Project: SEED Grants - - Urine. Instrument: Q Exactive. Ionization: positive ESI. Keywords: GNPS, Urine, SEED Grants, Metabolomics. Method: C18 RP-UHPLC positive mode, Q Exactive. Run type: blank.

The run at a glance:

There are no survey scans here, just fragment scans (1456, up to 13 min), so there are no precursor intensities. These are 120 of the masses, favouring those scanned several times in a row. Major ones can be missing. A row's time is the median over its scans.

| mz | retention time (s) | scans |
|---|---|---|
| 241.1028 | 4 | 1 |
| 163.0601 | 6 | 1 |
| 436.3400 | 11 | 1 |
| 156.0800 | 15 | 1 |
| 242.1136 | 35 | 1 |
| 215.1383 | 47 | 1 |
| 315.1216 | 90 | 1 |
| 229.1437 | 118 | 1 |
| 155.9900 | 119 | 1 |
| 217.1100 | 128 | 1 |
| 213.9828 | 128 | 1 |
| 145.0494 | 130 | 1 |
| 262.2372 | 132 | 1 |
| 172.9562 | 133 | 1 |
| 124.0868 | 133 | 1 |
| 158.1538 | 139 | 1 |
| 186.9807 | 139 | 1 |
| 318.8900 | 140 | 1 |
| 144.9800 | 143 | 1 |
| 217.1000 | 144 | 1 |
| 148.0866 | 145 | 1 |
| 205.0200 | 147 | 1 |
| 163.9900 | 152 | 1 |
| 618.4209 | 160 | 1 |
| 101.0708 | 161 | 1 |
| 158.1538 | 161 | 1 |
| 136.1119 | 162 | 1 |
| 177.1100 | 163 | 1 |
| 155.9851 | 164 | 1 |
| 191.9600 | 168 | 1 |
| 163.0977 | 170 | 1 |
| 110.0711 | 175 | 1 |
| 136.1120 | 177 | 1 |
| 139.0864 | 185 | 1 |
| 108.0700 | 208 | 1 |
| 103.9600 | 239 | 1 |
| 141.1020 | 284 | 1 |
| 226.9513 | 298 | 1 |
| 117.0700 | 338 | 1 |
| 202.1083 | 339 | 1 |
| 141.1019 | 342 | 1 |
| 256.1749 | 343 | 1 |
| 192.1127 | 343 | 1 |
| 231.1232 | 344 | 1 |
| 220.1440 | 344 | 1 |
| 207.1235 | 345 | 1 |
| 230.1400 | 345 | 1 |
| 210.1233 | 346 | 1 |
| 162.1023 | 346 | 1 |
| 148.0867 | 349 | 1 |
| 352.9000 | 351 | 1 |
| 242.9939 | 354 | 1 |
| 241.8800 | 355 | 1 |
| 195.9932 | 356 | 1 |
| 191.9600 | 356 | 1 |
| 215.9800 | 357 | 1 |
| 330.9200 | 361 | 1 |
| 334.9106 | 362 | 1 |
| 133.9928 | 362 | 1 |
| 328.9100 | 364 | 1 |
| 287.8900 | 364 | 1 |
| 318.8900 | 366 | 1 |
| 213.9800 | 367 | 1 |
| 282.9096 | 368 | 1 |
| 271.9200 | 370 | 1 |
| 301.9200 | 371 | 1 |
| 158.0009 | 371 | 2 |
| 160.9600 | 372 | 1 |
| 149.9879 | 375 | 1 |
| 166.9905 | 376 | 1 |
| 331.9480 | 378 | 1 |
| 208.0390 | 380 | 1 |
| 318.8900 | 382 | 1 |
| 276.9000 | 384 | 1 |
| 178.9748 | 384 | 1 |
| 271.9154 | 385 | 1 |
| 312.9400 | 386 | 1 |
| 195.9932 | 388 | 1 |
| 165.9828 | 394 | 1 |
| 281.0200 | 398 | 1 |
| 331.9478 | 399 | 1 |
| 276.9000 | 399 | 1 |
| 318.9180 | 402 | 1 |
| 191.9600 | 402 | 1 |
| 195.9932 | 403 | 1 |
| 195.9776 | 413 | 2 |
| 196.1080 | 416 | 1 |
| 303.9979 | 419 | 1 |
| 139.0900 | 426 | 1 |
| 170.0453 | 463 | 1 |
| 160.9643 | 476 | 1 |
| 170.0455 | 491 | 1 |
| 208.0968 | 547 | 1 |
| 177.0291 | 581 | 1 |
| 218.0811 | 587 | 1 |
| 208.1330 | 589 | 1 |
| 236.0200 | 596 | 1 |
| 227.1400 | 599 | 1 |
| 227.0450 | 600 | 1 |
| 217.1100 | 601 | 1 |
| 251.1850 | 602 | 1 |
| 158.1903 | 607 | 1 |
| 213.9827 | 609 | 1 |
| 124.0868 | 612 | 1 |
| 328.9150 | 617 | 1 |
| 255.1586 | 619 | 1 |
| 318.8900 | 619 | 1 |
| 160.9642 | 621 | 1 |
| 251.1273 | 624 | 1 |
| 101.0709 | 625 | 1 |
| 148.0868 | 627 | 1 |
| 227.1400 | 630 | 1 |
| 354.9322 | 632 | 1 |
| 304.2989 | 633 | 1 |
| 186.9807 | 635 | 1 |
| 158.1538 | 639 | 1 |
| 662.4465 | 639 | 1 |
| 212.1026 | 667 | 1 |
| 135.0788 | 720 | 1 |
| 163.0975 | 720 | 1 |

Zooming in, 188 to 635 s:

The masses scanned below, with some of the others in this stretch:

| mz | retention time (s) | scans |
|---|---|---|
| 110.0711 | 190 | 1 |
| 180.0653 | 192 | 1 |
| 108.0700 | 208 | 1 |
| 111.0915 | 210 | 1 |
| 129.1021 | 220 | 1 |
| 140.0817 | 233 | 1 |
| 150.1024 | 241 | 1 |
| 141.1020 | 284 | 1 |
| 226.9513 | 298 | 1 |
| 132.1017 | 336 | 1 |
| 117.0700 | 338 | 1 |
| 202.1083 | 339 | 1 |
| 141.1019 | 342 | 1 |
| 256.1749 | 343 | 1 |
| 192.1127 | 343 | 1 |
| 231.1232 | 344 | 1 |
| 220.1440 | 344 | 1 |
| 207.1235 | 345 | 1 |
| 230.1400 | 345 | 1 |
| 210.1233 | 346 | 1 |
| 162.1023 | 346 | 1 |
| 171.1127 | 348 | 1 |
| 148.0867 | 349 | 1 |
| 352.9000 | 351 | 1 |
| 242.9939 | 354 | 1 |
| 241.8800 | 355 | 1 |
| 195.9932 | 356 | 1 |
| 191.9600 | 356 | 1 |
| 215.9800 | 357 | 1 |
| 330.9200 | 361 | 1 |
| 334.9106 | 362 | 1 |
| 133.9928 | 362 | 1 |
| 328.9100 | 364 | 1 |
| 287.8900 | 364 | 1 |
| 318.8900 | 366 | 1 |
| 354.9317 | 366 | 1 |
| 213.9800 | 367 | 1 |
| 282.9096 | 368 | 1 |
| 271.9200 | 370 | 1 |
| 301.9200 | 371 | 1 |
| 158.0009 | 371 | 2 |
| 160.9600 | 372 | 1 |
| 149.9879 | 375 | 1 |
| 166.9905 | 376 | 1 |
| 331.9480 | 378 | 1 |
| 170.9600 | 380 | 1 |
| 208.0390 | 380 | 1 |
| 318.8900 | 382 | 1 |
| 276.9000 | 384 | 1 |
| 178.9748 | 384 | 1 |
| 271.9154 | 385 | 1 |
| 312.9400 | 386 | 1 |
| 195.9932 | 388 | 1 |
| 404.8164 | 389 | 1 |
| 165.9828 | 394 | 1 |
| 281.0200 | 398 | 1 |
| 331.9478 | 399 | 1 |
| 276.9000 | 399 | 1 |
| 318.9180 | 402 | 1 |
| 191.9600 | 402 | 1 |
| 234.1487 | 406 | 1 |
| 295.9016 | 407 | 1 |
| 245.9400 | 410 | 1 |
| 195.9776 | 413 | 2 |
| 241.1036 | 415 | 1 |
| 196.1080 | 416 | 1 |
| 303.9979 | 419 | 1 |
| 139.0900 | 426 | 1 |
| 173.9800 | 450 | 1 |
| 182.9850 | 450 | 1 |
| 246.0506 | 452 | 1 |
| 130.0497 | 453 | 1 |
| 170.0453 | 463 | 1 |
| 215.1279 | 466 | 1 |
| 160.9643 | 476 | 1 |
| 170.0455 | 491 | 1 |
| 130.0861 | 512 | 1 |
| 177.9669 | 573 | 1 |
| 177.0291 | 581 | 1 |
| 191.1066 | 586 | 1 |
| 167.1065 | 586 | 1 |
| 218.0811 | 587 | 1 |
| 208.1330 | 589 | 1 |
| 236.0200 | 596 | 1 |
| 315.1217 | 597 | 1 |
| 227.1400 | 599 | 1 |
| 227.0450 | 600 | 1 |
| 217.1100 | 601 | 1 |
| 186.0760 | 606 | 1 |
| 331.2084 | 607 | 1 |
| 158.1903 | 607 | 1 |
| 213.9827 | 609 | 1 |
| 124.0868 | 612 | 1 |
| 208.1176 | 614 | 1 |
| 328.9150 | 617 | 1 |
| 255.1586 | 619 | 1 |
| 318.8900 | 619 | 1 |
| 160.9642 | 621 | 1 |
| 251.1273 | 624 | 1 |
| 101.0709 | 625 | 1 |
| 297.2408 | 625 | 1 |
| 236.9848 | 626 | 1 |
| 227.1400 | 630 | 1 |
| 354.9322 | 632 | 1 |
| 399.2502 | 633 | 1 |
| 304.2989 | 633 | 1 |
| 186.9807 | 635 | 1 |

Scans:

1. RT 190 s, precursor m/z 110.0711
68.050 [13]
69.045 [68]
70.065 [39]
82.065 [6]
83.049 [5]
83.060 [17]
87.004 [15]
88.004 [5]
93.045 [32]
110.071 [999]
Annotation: The ion is C5H8N3+.
Peaks: 68.050 C4H6N+ (loss of CH2N2); 69.045 C3H5N2+ (loss of C2H3N); 70.065 C4H8N+ (loss of CN2); 83.060 C4H7N2+ (loss of HCN); 93.045 C5H5N2+ (loss of NH3); 110.071 precursor

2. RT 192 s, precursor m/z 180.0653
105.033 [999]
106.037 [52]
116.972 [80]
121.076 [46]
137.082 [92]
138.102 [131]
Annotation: The ion is C9H10NO3+. Likely class: Benzene and substituted derivatives.
Peaks: 105.033 C7H5O+ (loss of C2H5NO2)

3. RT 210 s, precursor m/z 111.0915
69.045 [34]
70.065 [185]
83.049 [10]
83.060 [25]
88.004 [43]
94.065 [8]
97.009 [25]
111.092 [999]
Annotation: The ion is C6H11N2+.
Peaks: 69.045 C3H5N2+ (loss of C3H6); 70.065 C4H8N+ (loss of C2H3N); 83.060 C4H7N2+ (loss of C2H4); 94.065 C6H8N+ (loss of NH3); 111.092 precursor

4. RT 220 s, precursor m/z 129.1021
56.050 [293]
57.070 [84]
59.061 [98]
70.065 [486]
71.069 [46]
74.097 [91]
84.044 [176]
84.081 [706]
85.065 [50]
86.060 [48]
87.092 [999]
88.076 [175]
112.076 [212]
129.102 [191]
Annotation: The ion is C6H13N2O+.
Peaks: 56.050 C3H6N+ (loss of C3H7NO); 57.070 C4H9+ (loss of C2H4N2O); 59.061 C2H7N2+ (loss of C4H6O); 70.065 C4H8N+ (loss of C2H5NO); 74.097 C4H12N+ (loss of C2HNO); 84.044 C4H6NO+ (loss of C2H7N); 84.081 C5H10N+ (loss of CH3NO); 85.065 C5H9O+ (loss of CH4N2); 86.060 C4H8NO+ (loss of C2H5N); 87.092 C4H11N2+ (loss of C2H2O); 88.076 C4H10NO+ (loss of C2H3N); 112.076 C6H10NO+ (loss of NH3); 129.102 precursor

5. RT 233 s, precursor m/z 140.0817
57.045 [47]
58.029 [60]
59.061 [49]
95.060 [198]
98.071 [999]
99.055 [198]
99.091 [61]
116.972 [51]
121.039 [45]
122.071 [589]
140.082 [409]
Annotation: Likely formula C6H9N3O ([M+H]+, ion C6H10N3O+). Likely class: Organonitrogen compounds.
Peaks: 57.045 C2H5N2+ (loss of C4H5NO); 58.029 C2H4NO+ (loss of C4H6N2); 59.061 C2H7N2+ (loss of C4H3NO); 95.060 C5H7N2+ (loss of CH3NO); 98.071 C4H8N3+ (loss of C2H2O); 99.055 C4H7N2O+ (loss of C2H3N); 122.071 C6H8N3+ (loss of H2O); 140.082 precursor

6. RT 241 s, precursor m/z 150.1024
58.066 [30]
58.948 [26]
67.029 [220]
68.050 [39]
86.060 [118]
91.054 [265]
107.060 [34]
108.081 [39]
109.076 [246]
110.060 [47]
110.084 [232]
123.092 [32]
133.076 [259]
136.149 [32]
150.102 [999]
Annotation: The ion is C8H12N3+.
Peaks: 58.066 C3H8N+ (loss of C5H4N2); 67.029 C3H3N2+ (loss of C5H9N); 68.050 C4H6N+ (loss of C4H6N2); 91.054 C7H7+ (loss of CH5N3); 107.060 C6H7N2+ (loss of C2H5N); 108.081 C7H10N+ (loss of CH2N2); 109.076 C6H9N2+ (loss of C2H3N); 123.092 C7H11N2+ (loss of HCN); 133.076 C8H9N2+ (loss of NH3); 150.102 precursor

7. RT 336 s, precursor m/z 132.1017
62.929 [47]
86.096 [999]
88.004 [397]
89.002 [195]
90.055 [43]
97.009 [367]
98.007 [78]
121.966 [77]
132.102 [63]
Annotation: Likely formula C6H13NO2 ([M+H]+, ion C6H14NO2+). Likely class: Carboxylic acids and derivatives.
Peaks: 86.096 C5H12N+ (loss of CH2O2); 90.055 C3H8NO2+ (loss of C3H6); 132.102 precursor
Structure candidates for C6H13NO2 [M+H]+, most likely first: Leucine, CC(C)CC(N)C(=O)O: 0.07; Isoleucine, CCC(C)C(N)C(=O)O: 0.06; Norleucine, CCCCC(N)C(=O)O: 0.04; not listed: 0.83

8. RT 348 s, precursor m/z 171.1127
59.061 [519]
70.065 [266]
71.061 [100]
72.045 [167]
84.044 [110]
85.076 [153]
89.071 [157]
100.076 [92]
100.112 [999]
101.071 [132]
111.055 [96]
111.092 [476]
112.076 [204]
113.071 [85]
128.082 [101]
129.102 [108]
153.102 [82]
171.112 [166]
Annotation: The ion is C8H15N2O2+.
Peaks: 59.061 C2H7N2+ (loss of C6H8O2); 70.065 C4H8N+ (loss of C4H7NO2); 71.061 C3H7N2+ (loss of C5H8O2); 72.045 C3H6NO+ (loss of C5H9NO); 84.044 C4H6NO+ (loss of C4H9NO); 85.076 C4H9N2+ (loss of C4H6O2); 89.071 C3H9N2O+ (loss of C5H6O); 100.076 C5H10NO+ (loss of C3H5NO); 100.112 C6H14N+ (loss of C2HNO2); 101.071 C4H9N2O+ (loss of C4H6O); 111.055 C5H7N2O+ (loss of C3H8O); 111.092 C6H11N2+ (loss of C2H4O2); 112.076 C6H10NO+ (loss of C2H5NO); 113.071 C5H9N2O+ (loss of C3H6O); 129.102 C6H13N2O+ (loss of C2H2O); 153.102 C8H13N2O+ (loss of H2O); 171.112 precursor

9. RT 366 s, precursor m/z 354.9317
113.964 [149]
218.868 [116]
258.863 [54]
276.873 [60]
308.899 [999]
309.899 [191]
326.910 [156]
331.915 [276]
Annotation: Reads as inorganic or metal-containing ion.

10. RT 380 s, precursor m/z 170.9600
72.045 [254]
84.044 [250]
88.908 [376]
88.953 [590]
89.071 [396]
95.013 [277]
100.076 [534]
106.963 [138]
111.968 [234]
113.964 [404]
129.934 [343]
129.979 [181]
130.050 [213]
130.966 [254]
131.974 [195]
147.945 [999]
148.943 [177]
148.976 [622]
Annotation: Unknown.

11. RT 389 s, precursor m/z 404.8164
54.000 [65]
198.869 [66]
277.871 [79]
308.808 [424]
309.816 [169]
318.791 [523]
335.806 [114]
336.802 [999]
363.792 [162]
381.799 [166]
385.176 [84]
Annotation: Reads as inorganic or metal-containing ion.

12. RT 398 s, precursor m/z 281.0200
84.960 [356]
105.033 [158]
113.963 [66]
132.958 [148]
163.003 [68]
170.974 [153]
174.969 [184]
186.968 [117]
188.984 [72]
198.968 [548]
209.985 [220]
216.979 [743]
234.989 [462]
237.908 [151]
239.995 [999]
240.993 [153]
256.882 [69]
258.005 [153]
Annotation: Reads as inorganic or metal-containing ion.

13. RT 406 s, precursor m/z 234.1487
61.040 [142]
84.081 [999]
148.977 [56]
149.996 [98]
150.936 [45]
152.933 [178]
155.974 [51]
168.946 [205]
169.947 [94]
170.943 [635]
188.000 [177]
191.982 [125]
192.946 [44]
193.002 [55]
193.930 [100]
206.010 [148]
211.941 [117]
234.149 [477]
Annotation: Ion formula probably C14H20NO2+. The call may need more than this one scan. Some main peaks are unassigned, so the spectrum may be mixed.

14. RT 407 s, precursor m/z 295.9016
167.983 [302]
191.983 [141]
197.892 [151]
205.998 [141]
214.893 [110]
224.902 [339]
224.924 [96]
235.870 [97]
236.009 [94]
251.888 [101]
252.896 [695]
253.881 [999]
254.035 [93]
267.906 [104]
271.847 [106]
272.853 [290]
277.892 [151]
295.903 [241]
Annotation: Reads as inorganic or metal-containing ion.

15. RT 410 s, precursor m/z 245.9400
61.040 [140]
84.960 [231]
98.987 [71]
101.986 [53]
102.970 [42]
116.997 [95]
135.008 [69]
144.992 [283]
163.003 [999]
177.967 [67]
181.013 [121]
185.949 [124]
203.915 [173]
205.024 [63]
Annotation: Probably not a sample metabolite as such: calcium adduct ion, CaC2H3N2O8Na+.

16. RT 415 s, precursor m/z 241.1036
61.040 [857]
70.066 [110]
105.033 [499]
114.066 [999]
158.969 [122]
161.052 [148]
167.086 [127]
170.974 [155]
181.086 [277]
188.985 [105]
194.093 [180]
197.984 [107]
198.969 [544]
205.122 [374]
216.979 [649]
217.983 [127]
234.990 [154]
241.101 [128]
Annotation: Neutral losses: C6H12O6 to 61.040. By mass alone: 114.066 C4H8N3O+.

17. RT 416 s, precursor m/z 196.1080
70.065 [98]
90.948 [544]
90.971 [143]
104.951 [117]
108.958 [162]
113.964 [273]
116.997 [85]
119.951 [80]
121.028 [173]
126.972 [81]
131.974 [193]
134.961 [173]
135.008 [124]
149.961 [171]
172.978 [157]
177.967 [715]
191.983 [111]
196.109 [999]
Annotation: By mass alone: 70.065 C4H8N+.

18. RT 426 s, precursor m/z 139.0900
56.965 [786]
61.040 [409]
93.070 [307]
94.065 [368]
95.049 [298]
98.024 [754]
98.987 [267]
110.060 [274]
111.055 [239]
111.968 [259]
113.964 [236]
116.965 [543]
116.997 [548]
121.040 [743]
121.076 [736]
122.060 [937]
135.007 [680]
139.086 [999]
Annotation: No annotation.

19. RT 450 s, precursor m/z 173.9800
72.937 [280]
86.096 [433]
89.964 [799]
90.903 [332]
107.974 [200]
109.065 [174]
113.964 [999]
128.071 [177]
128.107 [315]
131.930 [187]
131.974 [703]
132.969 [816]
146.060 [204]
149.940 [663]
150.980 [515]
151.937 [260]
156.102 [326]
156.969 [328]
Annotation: Not annotated.

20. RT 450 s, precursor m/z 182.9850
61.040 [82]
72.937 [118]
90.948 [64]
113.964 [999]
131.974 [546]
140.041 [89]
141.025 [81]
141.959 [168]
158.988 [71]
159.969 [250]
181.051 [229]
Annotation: Reads as inorganic or metal-containing ion.

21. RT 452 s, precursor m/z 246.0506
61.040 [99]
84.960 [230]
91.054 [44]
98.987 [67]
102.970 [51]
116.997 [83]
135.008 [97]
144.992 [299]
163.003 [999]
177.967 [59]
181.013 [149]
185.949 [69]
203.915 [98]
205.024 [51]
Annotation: Candidate ion formulas, none certain: C11H8N3O4+ 0.10.

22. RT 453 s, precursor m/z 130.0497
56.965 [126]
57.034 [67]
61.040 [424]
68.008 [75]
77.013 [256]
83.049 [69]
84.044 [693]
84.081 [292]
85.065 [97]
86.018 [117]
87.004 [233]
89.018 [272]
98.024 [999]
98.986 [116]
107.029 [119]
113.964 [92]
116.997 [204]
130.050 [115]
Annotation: Likely formula C5H7NO3 ([M+H]+, ion C5H8NO3+).

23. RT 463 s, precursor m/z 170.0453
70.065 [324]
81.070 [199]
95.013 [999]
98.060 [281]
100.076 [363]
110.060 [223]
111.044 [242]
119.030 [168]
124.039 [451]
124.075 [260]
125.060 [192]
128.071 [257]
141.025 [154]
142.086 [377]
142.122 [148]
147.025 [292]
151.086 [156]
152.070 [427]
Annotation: Likely N-(2-furoyl)glycine, O=C(O)CNC(=O)c1ccco1 or a close isomer (C7H7NO4, [M+H]+).

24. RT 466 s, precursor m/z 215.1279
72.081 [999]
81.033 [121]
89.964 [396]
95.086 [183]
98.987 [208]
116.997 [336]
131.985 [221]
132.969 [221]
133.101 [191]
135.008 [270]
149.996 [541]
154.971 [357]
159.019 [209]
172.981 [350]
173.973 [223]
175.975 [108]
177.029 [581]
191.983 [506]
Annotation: Ion formula probably C11H19O4+. The call may need more than this one scan. Some main peaks are unassigned, so the spectrum may be mixed.

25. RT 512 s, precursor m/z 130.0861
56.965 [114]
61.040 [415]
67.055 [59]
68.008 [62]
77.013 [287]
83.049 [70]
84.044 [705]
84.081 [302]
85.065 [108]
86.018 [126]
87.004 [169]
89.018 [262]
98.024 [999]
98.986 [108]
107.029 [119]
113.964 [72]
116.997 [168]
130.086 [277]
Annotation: Likely formula C6H11NO2 ([M+H]+, ion C6H12NO2+). Some main peaks are unassigned, so the spectrum may be mixed.

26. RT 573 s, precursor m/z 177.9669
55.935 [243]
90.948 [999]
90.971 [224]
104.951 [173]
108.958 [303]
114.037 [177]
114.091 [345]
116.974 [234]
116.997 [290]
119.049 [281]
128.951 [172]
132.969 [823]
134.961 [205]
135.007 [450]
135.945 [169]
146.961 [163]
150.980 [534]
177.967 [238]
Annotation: Reads as inorganic or metal-containing ion.

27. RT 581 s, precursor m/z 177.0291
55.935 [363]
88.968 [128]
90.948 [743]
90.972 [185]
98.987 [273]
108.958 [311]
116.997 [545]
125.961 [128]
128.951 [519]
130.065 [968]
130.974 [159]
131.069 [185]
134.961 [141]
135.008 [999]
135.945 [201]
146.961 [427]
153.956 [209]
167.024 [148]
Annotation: No annotation.

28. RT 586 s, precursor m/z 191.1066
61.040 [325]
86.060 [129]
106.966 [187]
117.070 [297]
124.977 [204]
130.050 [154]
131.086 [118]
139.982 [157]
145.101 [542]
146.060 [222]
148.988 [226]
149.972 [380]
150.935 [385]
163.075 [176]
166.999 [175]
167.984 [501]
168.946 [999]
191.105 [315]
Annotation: Ion formula probably C12H15O2+. The call may need more than this one scan. Some main peaks are unassigned, so the spectrum may be mixed.

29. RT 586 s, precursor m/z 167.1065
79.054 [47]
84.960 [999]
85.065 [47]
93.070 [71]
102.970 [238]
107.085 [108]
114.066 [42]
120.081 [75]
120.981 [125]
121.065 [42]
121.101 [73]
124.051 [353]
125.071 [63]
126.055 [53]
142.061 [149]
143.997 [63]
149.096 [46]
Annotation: Ion formula probably C10H15O2+. The call may need more than this one scan.

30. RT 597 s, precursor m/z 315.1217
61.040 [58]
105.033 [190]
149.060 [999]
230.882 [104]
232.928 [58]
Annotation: Likely Diethylene glycol dibenzoate, O=C(OCCOCCOC(=O)c1ccccc1)c1ccccc1 or a close isomer (C18H18O5, [M+H]+).
Peaks: 105.033 C7H5O+; 149.060 C9H9O2+ (loss of C9H10O3)
Structure candidates for C18H18O5 [M+H]+, most likely first: Diethylene glycol dibenzoate, O=C(OCCOCCOC(=O)c1ccccc1)c1ccccc1: 0.41; not listed: 0.59

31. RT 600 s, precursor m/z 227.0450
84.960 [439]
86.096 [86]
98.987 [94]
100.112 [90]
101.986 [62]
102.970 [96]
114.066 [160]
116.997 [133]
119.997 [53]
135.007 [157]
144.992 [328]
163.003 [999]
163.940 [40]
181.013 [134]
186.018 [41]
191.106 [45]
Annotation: Unknown.

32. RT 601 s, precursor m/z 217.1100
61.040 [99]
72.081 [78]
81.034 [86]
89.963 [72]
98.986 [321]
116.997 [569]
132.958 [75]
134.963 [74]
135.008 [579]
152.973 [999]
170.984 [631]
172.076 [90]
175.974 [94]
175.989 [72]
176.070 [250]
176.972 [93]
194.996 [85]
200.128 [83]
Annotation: By mass alone: 81.034 C5H5O+, 72.081 C4H10N+.

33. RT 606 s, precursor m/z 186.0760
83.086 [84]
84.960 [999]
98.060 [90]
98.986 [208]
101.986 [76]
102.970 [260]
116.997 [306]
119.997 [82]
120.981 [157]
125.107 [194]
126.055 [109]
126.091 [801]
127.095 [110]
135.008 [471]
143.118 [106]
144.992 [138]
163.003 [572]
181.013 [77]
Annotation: The ion is C8H12NO4+. This ion alone may not settle the call. Some main peaks are unassigned, so the spectrum may be mixed.

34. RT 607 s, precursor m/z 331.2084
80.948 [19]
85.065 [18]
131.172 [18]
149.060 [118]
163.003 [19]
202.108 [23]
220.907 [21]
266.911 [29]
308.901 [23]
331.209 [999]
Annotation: The ion is C15H32NaO6+. This ion alone may not settle the call.

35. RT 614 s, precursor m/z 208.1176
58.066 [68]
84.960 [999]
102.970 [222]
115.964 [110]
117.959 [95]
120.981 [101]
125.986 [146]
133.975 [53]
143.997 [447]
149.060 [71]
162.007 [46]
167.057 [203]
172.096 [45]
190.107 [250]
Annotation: Ion formula probably C8H18NO5+. The call may need more than this one scan. Some main peaks are unassigned, so the spectrum may be mixed.

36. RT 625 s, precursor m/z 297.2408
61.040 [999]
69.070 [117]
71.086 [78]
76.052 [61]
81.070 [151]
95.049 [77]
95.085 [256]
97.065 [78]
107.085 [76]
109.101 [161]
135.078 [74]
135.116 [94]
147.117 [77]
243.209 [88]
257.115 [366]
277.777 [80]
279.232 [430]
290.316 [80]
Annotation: By mass alone: 109.101 C8H13+, 107.085 C8H11+, 95.085 C7H11+, 95.049 C6H7O+, 81.070 C6H9+, 71.086 C5H11+, 69.070 C5H9+.

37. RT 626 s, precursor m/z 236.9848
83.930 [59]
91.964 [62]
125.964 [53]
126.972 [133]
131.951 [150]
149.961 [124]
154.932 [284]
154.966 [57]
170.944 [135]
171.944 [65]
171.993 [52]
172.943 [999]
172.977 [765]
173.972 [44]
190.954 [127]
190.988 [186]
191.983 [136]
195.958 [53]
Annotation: Reads as inorganic or metal-containing ion.

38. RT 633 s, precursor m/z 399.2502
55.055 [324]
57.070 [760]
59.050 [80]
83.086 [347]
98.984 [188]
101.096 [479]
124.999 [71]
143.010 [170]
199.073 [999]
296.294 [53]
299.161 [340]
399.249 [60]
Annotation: [M+H]+ of C18H39O7P; best candidate, uncertain: Tri(butoxyethyl)phosphate, CCCCOCCOP(=O)(OCCOCCCC)OCCOCCCC. Likely class: Organic phosphoric acids and derivatives.
Peaks: 55.055 C4H7+; 57.070 C4H9+; 59.050 C3H7O+; 83.086 C6H11+; 98.984 H4O4P+; 101.096 C6H13O+; 124.999 C2H6O4P+; 143.010 C2H8O5P+; 199.073 C6H16O5P+; 299.161 C12H28O6P+ (loss of C6H12O); 399.249 precursor
Structure candidates for C18H39O7P [M+H]+, most likely first: Tri(butoxyethyl)phosphate, CCCCOCCOP(=O)(OCCOCCCC)OCCOCCCC: 0.51; not listed: 0.49

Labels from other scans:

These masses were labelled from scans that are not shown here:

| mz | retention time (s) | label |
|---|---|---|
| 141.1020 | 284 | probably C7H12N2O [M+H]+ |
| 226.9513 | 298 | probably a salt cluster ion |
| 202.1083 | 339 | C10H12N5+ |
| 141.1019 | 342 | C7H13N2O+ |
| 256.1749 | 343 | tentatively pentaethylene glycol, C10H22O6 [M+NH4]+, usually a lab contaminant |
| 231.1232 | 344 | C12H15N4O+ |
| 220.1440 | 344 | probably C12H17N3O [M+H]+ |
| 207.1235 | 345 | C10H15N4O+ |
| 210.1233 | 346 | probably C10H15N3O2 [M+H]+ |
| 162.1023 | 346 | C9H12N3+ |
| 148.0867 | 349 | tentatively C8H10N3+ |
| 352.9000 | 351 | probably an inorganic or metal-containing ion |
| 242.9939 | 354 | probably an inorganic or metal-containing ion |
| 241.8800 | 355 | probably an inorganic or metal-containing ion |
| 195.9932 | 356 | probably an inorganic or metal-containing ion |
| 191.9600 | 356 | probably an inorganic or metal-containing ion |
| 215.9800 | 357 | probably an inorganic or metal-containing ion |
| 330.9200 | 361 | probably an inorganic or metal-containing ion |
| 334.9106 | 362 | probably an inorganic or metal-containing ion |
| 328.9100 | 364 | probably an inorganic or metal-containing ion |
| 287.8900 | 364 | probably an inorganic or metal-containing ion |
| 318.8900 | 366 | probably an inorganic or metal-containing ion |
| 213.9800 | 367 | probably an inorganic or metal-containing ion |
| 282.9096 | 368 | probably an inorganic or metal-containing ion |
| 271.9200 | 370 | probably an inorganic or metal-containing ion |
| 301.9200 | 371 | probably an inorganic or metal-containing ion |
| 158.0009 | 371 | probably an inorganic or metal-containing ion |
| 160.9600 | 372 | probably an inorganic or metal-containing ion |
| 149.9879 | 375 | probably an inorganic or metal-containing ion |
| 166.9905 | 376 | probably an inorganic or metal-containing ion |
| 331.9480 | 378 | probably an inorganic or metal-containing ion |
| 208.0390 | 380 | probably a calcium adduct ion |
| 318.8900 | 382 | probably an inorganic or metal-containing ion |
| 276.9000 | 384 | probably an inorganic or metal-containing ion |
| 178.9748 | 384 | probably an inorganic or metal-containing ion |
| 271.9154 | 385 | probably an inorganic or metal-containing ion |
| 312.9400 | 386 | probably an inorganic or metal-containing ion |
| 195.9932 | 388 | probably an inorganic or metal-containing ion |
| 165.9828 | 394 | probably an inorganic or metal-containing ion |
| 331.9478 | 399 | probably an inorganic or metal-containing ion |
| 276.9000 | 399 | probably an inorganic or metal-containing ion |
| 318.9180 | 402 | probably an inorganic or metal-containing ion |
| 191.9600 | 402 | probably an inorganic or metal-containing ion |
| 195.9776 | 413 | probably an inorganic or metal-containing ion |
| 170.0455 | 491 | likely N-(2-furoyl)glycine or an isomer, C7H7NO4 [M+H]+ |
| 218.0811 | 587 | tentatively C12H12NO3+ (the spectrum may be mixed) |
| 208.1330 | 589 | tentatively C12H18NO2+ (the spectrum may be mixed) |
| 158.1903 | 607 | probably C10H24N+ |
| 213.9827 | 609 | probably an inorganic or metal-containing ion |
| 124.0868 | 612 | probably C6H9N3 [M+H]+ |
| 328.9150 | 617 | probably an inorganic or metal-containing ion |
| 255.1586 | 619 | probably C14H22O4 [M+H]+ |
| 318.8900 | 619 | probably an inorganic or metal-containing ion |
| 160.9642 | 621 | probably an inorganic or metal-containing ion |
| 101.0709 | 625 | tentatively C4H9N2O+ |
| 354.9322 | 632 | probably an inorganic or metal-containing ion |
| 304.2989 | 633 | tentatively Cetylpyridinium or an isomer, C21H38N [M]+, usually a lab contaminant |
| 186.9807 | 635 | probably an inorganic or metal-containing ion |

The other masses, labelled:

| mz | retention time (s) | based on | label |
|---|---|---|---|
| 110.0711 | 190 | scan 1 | C5H8N3+ |
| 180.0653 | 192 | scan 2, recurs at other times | C9H10NO3+ (perhaps background, or a peak's tail) |
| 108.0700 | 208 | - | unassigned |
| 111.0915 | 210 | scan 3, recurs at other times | C6H11N2+ (perhaps background, or a peak's tail) |
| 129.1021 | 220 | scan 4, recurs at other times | C6H13N2O+ (perhaps background, or a peak's tail) |
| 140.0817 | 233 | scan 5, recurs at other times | probably C6H9N3O [M+H]+ (perhaps background, or a peak's tail) |
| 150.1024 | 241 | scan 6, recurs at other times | C8H12N3+ (perhaps background, or a peak's tail) |
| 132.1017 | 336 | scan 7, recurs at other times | probably C6H13NO2 [M+H]+ (perhaps background, or a peak's tail) |
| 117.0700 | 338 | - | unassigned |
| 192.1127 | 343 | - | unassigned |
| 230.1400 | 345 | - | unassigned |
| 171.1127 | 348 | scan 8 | C8H15N2O2+ |
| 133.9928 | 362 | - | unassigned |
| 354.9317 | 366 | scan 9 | probably an inorganic or metal-containing ion |
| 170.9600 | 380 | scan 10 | unassigned |
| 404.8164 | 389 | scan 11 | probably an inorganic or metal-containing ion |
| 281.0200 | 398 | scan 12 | probably an inorganic or metal-containing ion |
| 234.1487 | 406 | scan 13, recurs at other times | tentatively C14H20NO2+ (the spectrum may be mixed) (perhaps background, or a peak's tail) |
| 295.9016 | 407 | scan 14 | probably an inorganic or metal-containing ion |
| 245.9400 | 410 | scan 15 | probably a calcium adduct ion |
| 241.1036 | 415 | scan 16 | unassigned |
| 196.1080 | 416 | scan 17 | unassigned |
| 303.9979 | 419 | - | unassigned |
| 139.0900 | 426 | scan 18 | unassigned |
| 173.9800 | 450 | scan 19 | unassigned |
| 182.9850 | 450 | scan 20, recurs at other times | probably an inorganic or metal-containing ion (perhaps background, or a peak's tail) |
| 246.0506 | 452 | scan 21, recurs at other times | unassigned (perhaps background, or a peak's tail) |
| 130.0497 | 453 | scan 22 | probably C5H7NO3 [M+H]+ |
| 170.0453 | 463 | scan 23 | likely N-(2-furoyl)glycine or an isomer, C7H7NO4 [M+H]+ |
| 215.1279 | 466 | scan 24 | tentatively C11H19O4+ (the spectrum may be mixed) |
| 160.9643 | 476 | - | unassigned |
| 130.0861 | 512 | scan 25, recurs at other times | probably C6H11NO2 [M+H]+ (the spectrum may be mixed) (perhaps background, or a peak's tail) |
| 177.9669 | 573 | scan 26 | probably an inorganic or metal-containing ion |
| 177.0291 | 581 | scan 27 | unassigned |
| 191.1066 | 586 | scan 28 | tentatively C12H15O2+ (the spectrum may be mixed) |
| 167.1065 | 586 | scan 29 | tentatively C10H15O2+ |
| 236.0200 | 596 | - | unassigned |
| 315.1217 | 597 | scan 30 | likely Diethylene glycol dibenzoate or an isomer, C18H18O5 [M+H]+, usually a lab contaminant |
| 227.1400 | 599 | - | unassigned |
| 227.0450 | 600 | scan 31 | unassigned |
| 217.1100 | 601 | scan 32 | unassigned |
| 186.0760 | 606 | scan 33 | probably C8H12NO4+ (the spectrum may be mixed) |
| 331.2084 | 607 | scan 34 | probably C15H32NaO6+ |
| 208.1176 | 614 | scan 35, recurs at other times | tentatively C8H18NO5+ (the spectrum may be mixed) (perhaps background, or a peak's tail) |
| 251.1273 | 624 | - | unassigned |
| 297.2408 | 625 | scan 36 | unassigned |
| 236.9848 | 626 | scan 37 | probably an inorganic or metal-containing ion |
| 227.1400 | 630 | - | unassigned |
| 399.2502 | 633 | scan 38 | tentatively Tri(butoxyethyl)phosphate, C18H39O7P [M+H]+, usually a lab contaminant |